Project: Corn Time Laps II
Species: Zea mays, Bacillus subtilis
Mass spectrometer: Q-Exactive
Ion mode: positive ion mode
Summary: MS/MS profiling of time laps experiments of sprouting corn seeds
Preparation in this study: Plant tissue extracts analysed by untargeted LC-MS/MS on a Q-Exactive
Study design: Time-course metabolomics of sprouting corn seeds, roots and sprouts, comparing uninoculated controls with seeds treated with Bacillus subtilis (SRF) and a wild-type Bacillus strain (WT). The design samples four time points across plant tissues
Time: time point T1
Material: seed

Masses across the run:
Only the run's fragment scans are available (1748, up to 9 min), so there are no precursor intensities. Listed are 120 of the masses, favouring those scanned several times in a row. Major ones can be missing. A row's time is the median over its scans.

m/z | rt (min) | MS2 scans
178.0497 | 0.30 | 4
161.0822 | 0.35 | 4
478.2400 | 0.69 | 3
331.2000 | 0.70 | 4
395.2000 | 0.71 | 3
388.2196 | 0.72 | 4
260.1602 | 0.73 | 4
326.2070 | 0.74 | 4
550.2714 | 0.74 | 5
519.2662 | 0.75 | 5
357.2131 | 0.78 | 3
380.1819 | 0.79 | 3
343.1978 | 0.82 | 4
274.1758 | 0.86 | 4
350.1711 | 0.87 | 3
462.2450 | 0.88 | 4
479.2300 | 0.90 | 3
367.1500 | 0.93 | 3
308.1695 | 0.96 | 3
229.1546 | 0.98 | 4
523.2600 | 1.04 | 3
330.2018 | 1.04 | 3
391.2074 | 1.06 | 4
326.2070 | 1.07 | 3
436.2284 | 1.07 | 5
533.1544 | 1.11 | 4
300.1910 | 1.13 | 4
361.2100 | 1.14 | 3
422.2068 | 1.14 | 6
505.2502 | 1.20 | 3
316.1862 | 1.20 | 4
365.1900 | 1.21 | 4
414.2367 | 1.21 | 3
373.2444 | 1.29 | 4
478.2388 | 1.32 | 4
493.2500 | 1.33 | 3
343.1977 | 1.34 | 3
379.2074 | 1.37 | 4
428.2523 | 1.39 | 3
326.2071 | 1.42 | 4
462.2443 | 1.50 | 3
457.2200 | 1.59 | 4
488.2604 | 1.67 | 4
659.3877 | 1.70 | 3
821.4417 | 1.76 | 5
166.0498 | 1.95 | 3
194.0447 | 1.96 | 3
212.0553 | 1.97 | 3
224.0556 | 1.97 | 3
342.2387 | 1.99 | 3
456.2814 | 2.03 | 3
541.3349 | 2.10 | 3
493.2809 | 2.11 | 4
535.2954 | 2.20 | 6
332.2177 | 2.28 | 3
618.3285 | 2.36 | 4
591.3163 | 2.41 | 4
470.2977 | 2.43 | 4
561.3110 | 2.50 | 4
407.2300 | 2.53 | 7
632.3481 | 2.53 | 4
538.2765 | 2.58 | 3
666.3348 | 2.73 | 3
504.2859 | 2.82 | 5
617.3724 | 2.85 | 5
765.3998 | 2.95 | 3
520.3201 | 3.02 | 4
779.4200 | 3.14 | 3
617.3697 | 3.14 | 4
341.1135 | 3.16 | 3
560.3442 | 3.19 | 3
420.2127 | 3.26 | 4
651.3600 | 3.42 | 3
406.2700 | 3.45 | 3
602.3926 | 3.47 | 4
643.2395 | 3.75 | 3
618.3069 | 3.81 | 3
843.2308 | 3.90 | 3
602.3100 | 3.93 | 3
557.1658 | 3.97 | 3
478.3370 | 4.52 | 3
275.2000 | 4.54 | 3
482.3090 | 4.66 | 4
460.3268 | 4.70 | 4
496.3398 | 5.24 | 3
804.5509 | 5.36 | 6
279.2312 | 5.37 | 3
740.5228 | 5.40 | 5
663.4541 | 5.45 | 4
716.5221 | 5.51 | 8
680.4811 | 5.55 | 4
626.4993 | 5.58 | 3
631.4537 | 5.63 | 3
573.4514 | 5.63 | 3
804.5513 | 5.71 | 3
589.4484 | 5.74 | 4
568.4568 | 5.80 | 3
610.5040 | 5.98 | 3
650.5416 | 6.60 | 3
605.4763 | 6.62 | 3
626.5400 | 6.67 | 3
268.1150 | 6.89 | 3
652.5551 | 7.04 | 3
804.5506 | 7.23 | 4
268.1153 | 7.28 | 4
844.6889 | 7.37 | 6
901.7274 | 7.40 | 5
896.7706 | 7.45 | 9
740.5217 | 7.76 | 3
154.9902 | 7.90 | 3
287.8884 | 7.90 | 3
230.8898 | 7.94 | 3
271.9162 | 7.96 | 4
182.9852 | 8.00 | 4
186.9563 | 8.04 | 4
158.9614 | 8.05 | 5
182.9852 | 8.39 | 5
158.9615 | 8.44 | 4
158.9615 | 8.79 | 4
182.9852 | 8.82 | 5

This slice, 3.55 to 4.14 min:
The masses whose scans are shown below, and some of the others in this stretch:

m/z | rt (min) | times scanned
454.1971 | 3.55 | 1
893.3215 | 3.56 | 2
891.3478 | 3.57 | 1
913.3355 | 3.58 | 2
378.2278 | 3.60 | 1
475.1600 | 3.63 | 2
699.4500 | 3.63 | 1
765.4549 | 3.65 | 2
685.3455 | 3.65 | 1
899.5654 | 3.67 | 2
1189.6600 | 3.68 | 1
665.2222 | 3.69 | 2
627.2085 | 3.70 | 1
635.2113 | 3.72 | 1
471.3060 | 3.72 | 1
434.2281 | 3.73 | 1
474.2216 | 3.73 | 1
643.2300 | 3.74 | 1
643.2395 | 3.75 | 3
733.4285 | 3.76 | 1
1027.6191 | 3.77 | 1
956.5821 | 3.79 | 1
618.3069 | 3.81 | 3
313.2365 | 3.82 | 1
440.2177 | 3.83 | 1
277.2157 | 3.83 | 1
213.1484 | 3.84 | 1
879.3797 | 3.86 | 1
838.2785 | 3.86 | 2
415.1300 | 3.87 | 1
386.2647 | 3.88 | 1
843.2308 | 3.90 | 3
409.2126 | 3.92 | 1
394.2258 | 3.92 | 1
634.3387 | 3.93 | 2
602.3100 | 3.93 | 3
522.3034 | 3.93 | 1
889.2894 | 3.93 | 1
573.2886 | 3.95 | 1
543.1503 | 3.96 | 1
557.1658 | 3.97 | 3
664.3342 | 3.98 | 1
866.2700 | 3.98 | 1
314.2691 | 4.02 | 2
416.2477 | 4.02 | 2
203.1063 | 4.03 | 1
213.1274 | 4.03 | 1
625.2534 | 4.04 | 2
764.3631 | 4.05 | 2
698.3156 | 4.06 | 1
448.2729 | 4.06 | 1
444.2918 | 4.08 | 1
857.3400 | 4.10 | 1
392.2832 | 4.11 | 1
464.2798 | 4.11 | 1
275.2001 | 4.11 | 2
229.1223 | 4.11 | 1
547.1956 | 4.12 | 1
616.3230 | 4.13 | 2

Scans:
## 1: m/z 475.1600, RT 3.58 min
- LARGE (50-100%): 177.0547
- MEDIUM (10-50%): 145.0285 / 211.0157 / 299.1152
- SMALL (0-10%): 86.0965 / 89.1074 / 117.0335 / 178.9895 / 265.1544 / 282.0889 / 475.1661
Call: No confident formula. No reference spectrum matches. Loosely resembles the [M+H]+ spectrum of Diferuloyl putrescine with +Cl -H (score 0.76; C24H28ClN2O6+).

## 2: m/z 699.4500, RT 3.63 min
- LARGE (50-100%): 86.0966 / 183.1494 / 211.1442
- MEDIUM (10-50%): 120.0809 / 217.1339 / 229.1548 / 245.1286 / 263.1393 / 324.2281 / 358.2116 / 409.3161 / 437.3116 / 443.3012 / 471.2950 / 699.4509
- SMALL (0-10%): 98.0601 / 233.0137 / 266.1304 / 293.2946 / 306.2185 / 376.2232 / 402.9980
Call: By mass alone: 120.0809 C8H10N+, 86.0966 C5H12N+. Often a marker: 120.0809 (phenylalanine immonium), 86.0966 (leucine or isoleucine immonium); isomers are possible. No confident formula. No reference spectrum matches.

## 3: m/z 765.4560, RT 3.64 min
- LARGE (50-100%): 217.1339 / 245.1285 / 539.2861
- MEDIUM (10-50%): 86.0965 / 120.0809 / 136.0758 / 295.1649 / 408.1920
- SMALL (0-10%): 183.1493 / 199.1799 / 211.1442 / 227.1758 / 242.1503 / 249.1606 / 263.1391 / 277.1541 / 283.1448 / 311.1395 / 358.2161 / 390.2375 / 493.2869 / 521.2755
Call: Tentative composition C41H61N6O8+. (p = 0.66).
Annotated peaks:
- 86.0965 = C5H12N+
- 120.0809 = C8H10N+
- 136.0758 = C8H10NO+
- 199.1799 = C11H23N2O+
- 211.1442 = C11H19N2O2+
- 217.1339 = C13H17N2O+
- 227.1758 = C12H23N2O2+
- 245.1285 = C14H17N2O2+
- 263.1391 = C14H19N2O3+
- 277.1541 = C15H21N2O3+
- 283.1448 = C17H19N2O2+
- 311.1395 = C18H19N2O3+
- 408.1920 = C23H26N3O4+
- 521.2755 = C29H37N4O5+
- 539.2861 = C29H39N4O6+

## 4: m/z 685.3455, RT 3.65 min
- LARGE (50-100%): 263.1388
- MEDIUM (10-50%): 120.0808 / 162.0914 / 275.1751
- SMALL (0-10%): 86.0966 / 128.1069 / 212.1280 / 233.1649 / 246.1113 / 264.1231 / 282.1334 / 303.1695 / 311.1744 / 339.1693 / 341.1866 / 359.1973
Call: Tentative composition C35H49N4O10+. (p = 0.89).
Annotated peaks:
- 120.0808 = C8H10N+
- 162.0914 = C10H12NO+
- 233.1649 = C14H21N2O+
- 263.1388 = C14H19N2O3+
- 264.1231 = C14H18NO4+
- 275.1751 = C16H23N2O2+
- 303.1695 = C17H23N2O3+
- 359.1973 = C20H27N2O4+

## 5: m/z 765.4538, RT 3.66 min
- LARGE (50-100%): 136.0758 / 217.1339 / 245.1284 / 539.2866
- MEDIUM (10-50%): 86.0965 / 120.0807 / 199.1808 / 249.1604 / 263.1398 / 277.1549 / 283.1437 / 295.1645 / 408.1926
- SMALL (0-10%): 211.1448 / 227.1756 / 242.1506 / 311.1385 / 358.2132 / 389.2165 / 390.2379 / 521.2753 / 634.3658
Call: Tentative composition C41H61N6O8+. (p = 0.66).
Annotated peaks:
- 86.0965 = C5H12N+
- 120.0807 = C8H10N+
- 136.0758 = C8H10NO+
- 199.1808 = C11H23N2O+
- 217.1339 = C13H17N2O+
- 227.1756 = C12H23N2O2+
- 242.1506 = C11H20N3O3+
- 245.1284 = C14H17N2O2+
- 249.1604 = C14H21N2O2+
- 263.1398 = C14H19N2O3+
- 277.1549 = C15H21N2O3+
- 283.1437 = C17H19N2O2+
- 295.1645 = C15H23N2O4+
- 311.1385 = C18H19N2O3+
- 390.2379 = C21H32N3O4+
- 408.1926 = C23H26N3O4+
- 521.2753 = C29H37N4O5+
- 539.2866 = C29H39N4O6+

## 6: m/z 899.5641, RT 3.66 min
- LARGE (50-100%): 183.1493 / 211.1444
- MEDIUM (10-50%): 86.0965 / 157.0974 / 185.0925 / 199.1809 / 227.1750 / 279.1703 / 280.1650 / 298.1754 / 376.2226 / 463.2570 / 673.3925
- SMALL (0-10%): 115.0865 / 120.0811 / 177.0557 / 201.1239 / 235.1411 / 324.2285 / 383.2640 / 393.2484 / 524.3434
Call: Ion C46H75N8O10+, likely [M+H]+ of C46H74N8O10; structure open. (p = 0.83).
Annotated peaks:
- 86.0965 = C5H12N+
- 157.0974 = C7H13N2O2+
- 183.1493 = C10H19N2O+
- 185.0925 = C8H13N2O3+
- 199.1809 = C11H23N2O+
- 201.1239 = C9H17N2O3+
- 211.1444 = C11H19N2O2+
- 227.1750 = C12H23N2O2+
- 279.1703 = C15H23N2O3+
- 280.1650 = C14H22N3O3+
- 298.1754 = C14H24N3O4+
- 324.2285 = C17H30N3O3+

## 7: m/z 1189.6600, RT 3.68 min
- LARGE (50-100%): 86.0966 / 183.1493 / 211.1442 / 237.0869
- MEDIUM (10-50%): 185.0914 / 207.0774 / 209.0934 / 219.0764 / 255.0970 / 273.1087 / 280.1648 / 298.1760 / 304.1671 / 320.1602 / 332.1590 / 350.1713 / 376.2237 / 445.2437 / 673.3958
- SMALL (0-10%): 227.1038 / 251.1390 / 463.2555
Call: By mass alone: 86.0966 C5H12N+. Often a marker: 86.0966 (leucine or isoleucine immonium); isomers are possible. No confident formula. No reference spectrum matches.

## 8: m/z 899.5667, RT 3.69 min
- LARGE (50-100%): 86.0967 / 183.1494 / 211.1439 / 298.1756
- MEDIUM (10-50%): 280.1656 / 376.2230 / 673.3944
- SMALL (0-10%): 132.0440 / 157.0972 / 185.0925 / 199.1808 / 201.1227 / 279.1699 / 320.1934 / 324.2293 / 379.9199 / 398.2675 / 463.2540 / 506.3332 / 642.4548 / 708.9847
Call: Ion C46H75N8O10+, likely [M+H]+ of C46H74N8O10; structure open. (p = 0.83).
Annotated peaks:
- 86.0967 = C5H12N+
- 132.0440 = C8H6NO+
- 157.0972 = C7H13N2O2+
- 183.1494 = C10H19N2O+
- 185.0925 = C8H13N2O3+
- 199.1808 = C11H23N2O+
- 201.1227 = C9H17N2O3+
- 211.1439 = C11H19N2O2+
- 279.1699 = C15H23N2O3+
- 280.1656 = C14H22N3O3+
- 320.1934 = C12H26N5O5+
- 324.2293 = C17H30N3O3+

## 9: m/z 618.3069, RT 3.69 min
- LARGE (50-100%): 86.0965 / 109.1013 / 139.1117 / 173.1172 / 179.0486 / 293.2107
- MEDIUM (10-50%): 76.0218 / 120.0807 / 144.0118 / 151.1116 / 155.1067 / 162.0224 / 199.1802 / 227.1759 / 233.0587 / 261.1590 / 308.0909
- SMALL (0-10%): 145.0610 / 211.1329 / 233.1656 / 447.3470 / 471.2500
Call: Tentative composition C28H48N3O10S+. This scan alone may not settle the call. (p = 0.76).
Annotated peaks:
- 76.0218 = C2H6NS+
- 86.0965 = C5H12N+
- 109.1013 = C8H13+
- 120.0807 = C8H10N+
- 139.1117 = C9H15O+
- 144.0118 = C5H6NO2S+
- 145.0610 = C5H9N2O3+
- 151.1116 = C10H15O+
- 155.1067 = C9H15O2+
- 162.0224 = C5H8NO3S+
- 173.1172 = C9H17O3+
- 199.1802 = C11H23N2O+
- 211.1329 = C12H19O3+
- 227.1759 = C12H23N2O2+
- 233.1656 = C14H21N2O+
- 261.1590 = C15H21N2O2+
- 293.2107 = C18H29O3+

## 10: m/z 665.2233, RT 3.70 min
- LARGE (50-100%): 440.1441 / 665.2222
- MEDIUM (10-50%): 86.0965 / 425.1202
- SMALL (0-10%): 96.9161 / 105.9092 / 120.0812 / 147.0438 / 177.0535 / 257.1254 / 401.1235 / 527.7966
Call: By mass alone: 120.0812 C8H10N+, 86.0965 C5H12N+. Often a marker: 86.0965 (leucine or isoleucine immonium); isomers are possible. No confident formula. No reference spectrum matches.

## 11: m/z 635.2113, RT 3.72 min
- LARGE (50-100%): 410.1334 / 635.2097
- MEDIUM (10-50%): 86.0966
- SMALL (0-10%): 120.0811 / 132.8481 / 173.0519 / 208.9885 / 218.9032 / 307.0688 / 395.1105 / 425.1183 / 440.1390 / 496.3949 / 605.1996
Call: By mass alone: 120.0811 C8H10N+, 86.0966 C5H12N+. Often a marker: 86.0966 (leucine or isoleucine immonium); isomers are possible. No confident formula. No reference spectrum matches.

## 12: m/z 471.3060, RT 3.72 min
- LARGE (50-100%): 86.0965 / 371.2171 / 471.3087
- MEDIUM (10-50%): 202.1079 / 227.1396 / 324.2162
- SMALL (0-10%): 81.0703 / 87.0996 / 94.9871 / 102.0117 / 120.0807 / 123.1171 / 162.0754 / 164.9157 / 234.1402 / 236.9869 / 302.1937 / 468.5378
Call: Tentative composition C24H43N2O7+. This scan alone may not settle the call. (p = 0.76).
Annotated peaks:
- 81.0703 = C6H9+
- 86.0965 = C5H12N+
- 120.0807 = C8H10N+
- 123.1171 = C9H15+
- 162.0754 = C6H12NO4+
- 202.1079 = C9H16NO4+
- 227.1396 = C11H19N2O3+
- 324.2162 = C18H30NO4+
- 371.2171 = C18H31N2O6+
- 471.3087 = precursor

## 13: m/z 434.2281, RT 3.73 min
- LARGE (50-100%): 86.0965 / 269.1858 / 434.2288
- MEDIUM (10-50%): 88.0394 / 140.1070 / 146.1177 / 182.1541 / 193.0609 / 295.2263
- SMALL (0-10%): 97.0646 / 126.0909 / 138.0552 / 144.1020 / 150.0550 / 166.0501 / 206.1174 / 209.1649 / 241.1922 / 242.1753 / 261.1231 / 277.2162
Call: By mass alone: 88.0394 C3H6NO2+, 86.0965 C5H12N+. Often a marker: 86.0965 (leucine or isoleucine immonium); isomers are possible. Candidate ion formulas, none certain: C22H32N3O6+, score 0.24. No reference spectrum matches.

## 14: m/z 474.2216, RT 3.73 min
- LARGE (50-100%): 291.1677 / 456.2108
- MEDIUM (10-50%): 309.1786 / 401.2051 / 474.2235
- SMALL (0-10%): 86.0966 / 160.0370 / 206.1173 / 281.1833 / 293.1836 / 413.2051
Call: Precursor loses H2O to 456.2108. Candidate ion formulas, none certain: C22H33N3NaO7+, score 0.20; C24H32N3O7+, score 0.19. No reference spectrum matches.

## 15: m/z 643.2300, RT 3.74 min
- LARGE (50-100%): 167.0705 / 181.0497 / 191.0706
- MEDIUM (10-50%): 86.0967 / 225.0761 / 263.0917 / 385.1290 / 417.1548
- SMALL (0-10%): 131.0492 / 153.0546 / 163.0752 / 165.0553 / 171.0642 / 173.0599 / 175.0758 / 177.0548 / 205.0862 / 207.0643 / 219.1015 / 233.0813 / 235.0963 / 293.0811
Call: Candidate ion formulas, none certain: C23H39N4O17+, score 0.89. The first would be C23H38N4O17 as [M+H]+. Assuming C23H39N4O17+: fragments: 385.1290 C21H21O7+, 235.0963 C13H15O4+, 219.1015 C13H15O3+, 207.0643 C11H11O4+, 205.0862 C12H13O3+, 191.0706 C11H11O3+, 181.0497 C9H9O4+, 177.0548 C10H9O3+, 173.0599 C11H9O2+, 167.0705 C9H11O3+, 163.0752 C10H11O2+, 153.0546 C8H9O3+, 131.0492 C9H7O+, 86.0967 C5H12N+. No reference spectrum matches.

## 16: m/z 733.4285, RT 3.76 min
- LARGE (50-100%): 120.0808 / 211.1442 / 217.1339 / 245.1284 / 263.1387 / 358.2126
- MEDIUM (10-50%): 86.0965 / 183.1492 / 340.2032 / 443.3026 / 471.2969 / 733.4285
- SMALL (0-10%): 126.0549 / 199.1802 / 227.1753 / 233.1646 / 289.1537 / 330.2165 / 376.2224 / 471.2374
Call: Ion C40H57N6O7+, likely [M+H]+ of C40H56N6O7; structure open. (p = 0.72).
Annotated peaks:
- 86.0965 = C5H12N+
- 120.0808 = C8H10N+
- 126.0549 = C6H8NO2+
- 183.1492 = C10H19N2O+
- 211.1442 = C11H19N2O2+
- 217.1339 = C13H17N2O+
- 227.1753 = C12H23N2O2+
- 233.1646 = C14H21N2O+
- 245.1284 = C14H17N2O2+
- 263.1387 = C14H19N2O3+
- 330.2165 = C19H28N3O2+
- 340.2032 = C20H26N3O2+
- 358.2126 = C20H28N3O3+
- 376.2224 = C20H30N3O4+
- 471.2969 = C26H39N4O4+
- 733.4285 = precursor

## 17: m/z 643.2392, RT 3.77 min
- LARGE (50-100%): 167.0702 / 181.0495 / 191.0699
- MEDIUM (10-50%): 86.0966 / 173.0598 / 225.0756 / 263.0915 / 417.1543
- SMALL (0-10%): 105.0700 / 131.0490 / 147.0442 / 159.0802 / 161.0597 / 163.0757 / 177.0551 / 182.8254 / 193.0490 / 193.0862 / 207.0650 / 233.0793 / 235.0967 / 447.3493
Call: By mass alone: 105.0700 C8H9+, 86.0966 C5H12N+. Often a marker: 86.0966 (leucine or isoleucine immonium); isomers are possible. No confident formula. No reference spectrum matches.

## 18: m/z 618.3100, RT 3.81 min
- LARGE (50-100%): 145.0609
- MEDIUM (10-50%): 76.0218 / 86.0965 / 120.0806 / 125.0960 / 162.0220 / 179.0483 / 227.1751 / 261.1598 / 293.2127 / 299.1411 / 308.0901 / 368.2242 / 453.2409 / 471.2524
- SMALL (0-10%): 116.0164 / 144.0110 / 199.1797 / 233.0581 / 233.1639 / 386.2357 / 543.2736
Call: Tentative composition C28H48N3O10S+. (p = 0.56).
Annotated peaks:
- 76.0218 = C2H6NS+
- 86.0965 = C5H12N+
- 116.0164 = C4H6NOS+
- 120.0806 = C8H10N+
- 125.0960 = C8H13O+
- 144.0110 = C5H6NO2S+
- 145.0609 = C5H9N2O3+
- 162.0220 = C5H8NO3S+
- 199.1797 = C11H23N2O+
- 227.1751 = C12H23N2O2+
- 233.0581 = C8H13N2O4S+
- 233.1639 = C14H21N2O+
- 261.1598 = C15H21N2O2+
- 299.1411 = C14H23N2O3S+
- 368.2242 = C20H34NO3S+
- 386.2357 = C20H36NO4S+
- 471.2524 = C23H39N2O6S+
- 543.2736 = C26H43N2O8S+ (loss of C2H5NO2)

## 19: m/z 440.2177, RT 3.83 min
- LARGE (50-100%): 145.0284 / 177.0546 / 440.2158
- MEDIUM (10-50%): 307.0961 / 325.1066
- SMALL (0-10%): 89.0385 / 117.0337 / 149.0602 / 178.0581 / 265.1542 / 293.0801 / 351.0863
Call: Ion C24H30N3O5+, likely [M+H]+ of C24H29N3O5; structure open. (p = 0.88).
Candidates for C24H29N3O5 [M+H]+, with the chance of each:
- CCN1CCN(c2ccc(NC(=O)COC(=O)C=Cc3ccc(O)c(OC)c3)cc2)CC1, p=0.34
- other, p=0.66
Annotated peaks:
- 117.0337 = C8H5O+
- 145.0284 = C9H5O2+
- 149.0602 = C9H9O2+
- 177.0546 = C10H9O3+
- 293.0801 = C18H13O4+
- 307.0961 = C19H15O4+
- 325.1066 = C19H17O5+
- 440.2158 = precursor

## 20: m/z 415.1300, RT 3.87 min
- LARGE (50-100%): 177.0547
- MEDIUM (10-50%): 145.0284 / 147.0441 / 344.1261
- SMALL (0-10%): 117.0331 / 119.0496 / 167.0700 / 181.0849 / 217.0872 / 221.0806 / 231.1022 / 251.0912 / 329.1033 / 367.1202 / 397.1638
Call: Candidate ion formulas, none certain: C22H24O6P+, score 0.80; C24H19N2O5+, score 0.10. The first would be C22H23O6P as [M+H]+. Assuming C22H24O6P+: assigned ions: 177.0547 C10H9O3+, 167.0700 C9H11O3+, 147.0441 C9H7O2+, 145.0284 C9H5O2+. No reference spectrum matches.

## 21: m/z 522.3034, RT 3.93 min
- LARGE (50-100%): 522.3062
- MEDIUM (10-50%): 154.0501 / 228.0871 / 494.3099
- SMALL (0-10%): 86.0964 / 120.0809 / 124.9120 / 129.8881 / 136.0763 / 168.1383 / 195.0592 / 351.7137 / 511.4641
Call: Precursor loses CO to 494.3099. By mass alone: 154.0501 C7H8NO3+, 136.0763 C8H10NO+, 120.0809 C8H10N+, 86.0964 C5H12N+. Often a marker: 86.0964 (leucine or isoleucine immonium); isomers are possible. Candidate ion formulas, none certain: C26H45NNaO8+, score 0.21. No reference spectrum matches.

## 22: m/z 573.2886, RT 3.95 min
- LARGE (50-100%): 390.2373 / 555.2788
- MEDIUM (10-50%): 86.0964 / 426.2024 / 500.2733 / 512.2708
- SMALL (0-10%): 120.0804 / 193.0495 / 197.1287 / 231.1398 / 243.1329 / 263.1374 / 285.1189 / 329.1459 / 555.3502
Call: Precursor loses H2O to 555.2788. By mass alone: 120.0804 C8H10N+, 86.0964 C5H12N+. Often a marker: 86.0964 (leucine or isoleucine immonium); isomers are possible. Candidate ion formulas, none certain: C27H42N4NaO8+, score 0.12. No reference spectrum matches.

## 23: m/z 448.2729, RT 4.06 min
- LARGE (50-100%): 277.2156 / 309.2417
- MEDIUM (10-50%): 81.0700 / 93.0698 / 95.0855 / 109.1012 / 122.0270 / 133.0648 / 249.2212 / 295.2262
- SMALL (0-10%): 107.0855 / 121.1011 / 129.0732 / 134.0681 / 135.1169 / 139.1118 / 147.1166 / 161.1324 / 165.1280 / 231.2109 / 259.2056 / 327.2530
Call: Tentative composition C22H42NO6S+. (p = 0.56).
Annotated peaks:
- 81.0700 = C6H9+
- 93.0698 = C7H9+
- 95.0855 = C7H11+
- 107.0855 = C8H11+
- 109.1012 = C8H13+
- 121.1011 = C9H13+
- 122.0270 = C3H8NO2S+
- 129.0732 = C7H13S+
- 133.0648 = C9H9O+
- 135.1169 = C10H15+
- 139.1118 = C9H15O+
- 147.1166 = C11H15+
- 161.1324 = C12H17+
- 165.1280 = C11H17O+
- 231.2109 = C17H27+
- 249.2212 = C17H29O+
- 277.2156 = C18H29O2+
- 295.2262 = C18H31O3+
- 309.2417 = C19H33O3+
- 327.2530 = C19H35O4+

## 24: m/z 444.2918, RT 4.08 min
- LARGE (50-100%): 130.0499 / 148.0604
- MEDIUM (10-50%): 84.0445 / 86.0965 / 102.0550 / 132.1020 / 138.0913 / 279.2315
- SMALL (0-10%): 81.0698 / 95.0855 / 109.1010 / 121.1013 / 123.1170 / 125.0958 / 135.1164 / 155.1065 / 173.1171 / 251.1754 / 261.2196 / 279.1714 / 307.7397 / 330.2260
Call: By mass alone: 130.0499 C5H8NO3+, 102.0550 C4H8NO2+, 95.0855 C7H11+, 86.0965 C5H12N+, 84.0445 C4H6NO+, 81.0698 C6H9+. Often a marker: 84.0445 (glutamate or glutamine fragment); isomers are possible. No confident formula. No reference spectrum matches.

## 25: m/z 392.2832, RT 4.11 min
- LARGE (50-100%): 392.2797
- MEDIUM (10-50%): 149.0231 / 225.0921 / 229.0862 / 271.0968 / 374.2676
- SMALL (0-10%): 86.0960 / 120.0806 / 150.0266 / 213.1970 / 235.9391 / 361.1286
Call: By mass alone: 120.0806 C8H10N+, 86.0960 C5H12N+. No confident formula. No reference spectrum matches.

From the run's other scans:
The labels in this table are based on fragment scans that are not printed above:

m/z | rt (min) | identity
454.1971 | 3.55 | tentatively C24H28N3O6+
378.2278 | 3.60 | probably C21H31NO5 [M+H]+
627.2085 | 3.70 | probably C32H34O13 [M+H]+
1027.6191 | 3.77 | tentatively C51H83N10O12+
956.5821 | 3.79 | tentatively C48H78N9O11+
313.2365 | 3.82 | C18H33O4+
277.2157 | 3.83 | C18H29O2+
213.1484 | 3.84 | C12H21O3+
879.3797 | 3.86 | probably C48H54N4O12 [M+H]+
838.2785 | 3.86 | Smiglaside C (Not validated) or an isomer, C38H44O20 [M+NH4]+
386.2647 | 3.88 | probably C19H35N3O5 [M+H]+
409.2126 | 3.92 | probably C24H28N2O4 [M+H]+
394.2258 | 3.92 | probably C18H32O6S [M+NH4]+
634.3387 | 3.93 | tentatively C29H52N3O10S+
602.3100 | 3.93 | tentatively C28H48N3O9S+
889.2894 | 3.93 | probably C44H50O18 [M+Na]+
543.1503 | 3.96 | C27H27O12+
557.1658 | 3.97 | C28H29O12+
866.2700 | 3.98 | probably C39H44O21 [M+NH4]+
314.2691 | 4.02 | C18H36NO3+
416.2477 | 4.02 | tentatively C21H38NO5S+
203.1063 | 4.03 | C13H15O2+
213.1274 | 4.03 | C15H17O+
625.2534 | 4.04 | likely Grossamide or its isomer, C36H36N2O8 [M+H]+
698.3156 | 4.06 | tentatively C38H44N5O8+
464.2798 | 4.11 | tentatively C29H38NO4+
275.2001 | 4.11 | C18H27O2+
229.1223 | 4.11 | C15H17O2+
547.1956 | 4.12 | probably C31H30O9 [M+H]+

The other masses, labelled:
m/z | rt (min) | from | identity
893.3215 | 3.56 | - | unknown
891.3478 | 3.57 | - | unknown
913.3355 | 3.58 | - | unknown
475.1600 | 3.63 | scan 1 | unknown
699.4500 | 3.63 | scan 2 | unknown
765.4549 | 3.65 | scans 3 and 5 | tentatively C41H61N6O8+
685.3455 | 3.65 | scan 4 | tentatively C35H49N4O10+
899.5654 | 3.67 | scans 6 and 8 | probably C46H74N8O10 [M+H]+
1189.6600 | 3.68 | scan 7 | unknown
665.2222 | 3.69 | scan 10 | unknown
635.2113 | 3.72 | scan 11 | unknown
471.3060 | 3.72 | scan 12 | tentatively C24H43N2O7+
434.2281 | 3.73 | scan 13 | unknown
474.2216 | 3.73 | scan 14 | unknown
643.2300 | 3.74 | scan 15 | unknown
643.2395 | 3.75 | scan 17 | unknown
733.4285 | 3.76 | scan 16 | probably C40H56N6O7 [M+H]+
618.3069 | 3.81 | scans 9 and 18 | tentatively C28H48N3O10S+
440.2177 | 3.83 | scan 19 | probably C24H29N3O5 [M+H]+
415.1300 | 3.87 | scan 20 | unknown
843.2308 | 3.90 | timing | probably [M+Na]+ of the molecule that gives 838.2785 (Smiglaside C (Not validated) or an isomer)
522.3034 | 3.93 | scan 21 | unknown
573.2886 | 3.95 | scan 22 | unknown
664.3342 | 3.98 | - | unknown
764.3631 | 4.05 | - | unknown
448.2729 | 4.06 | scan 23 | tentatively C22H42NO6S+
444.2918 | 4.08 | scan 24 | unknown
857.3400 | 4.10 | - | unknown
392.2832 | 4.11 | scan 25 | unknown
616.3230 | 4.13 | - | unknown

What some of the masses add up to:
- At 3.86 min, 2 masses probably come from one molecule, Smiglaside C (Not validated) or an isomer (C38H44O20): 838.2785 [M+NH4]+ and 843.2308 [M+Na]+.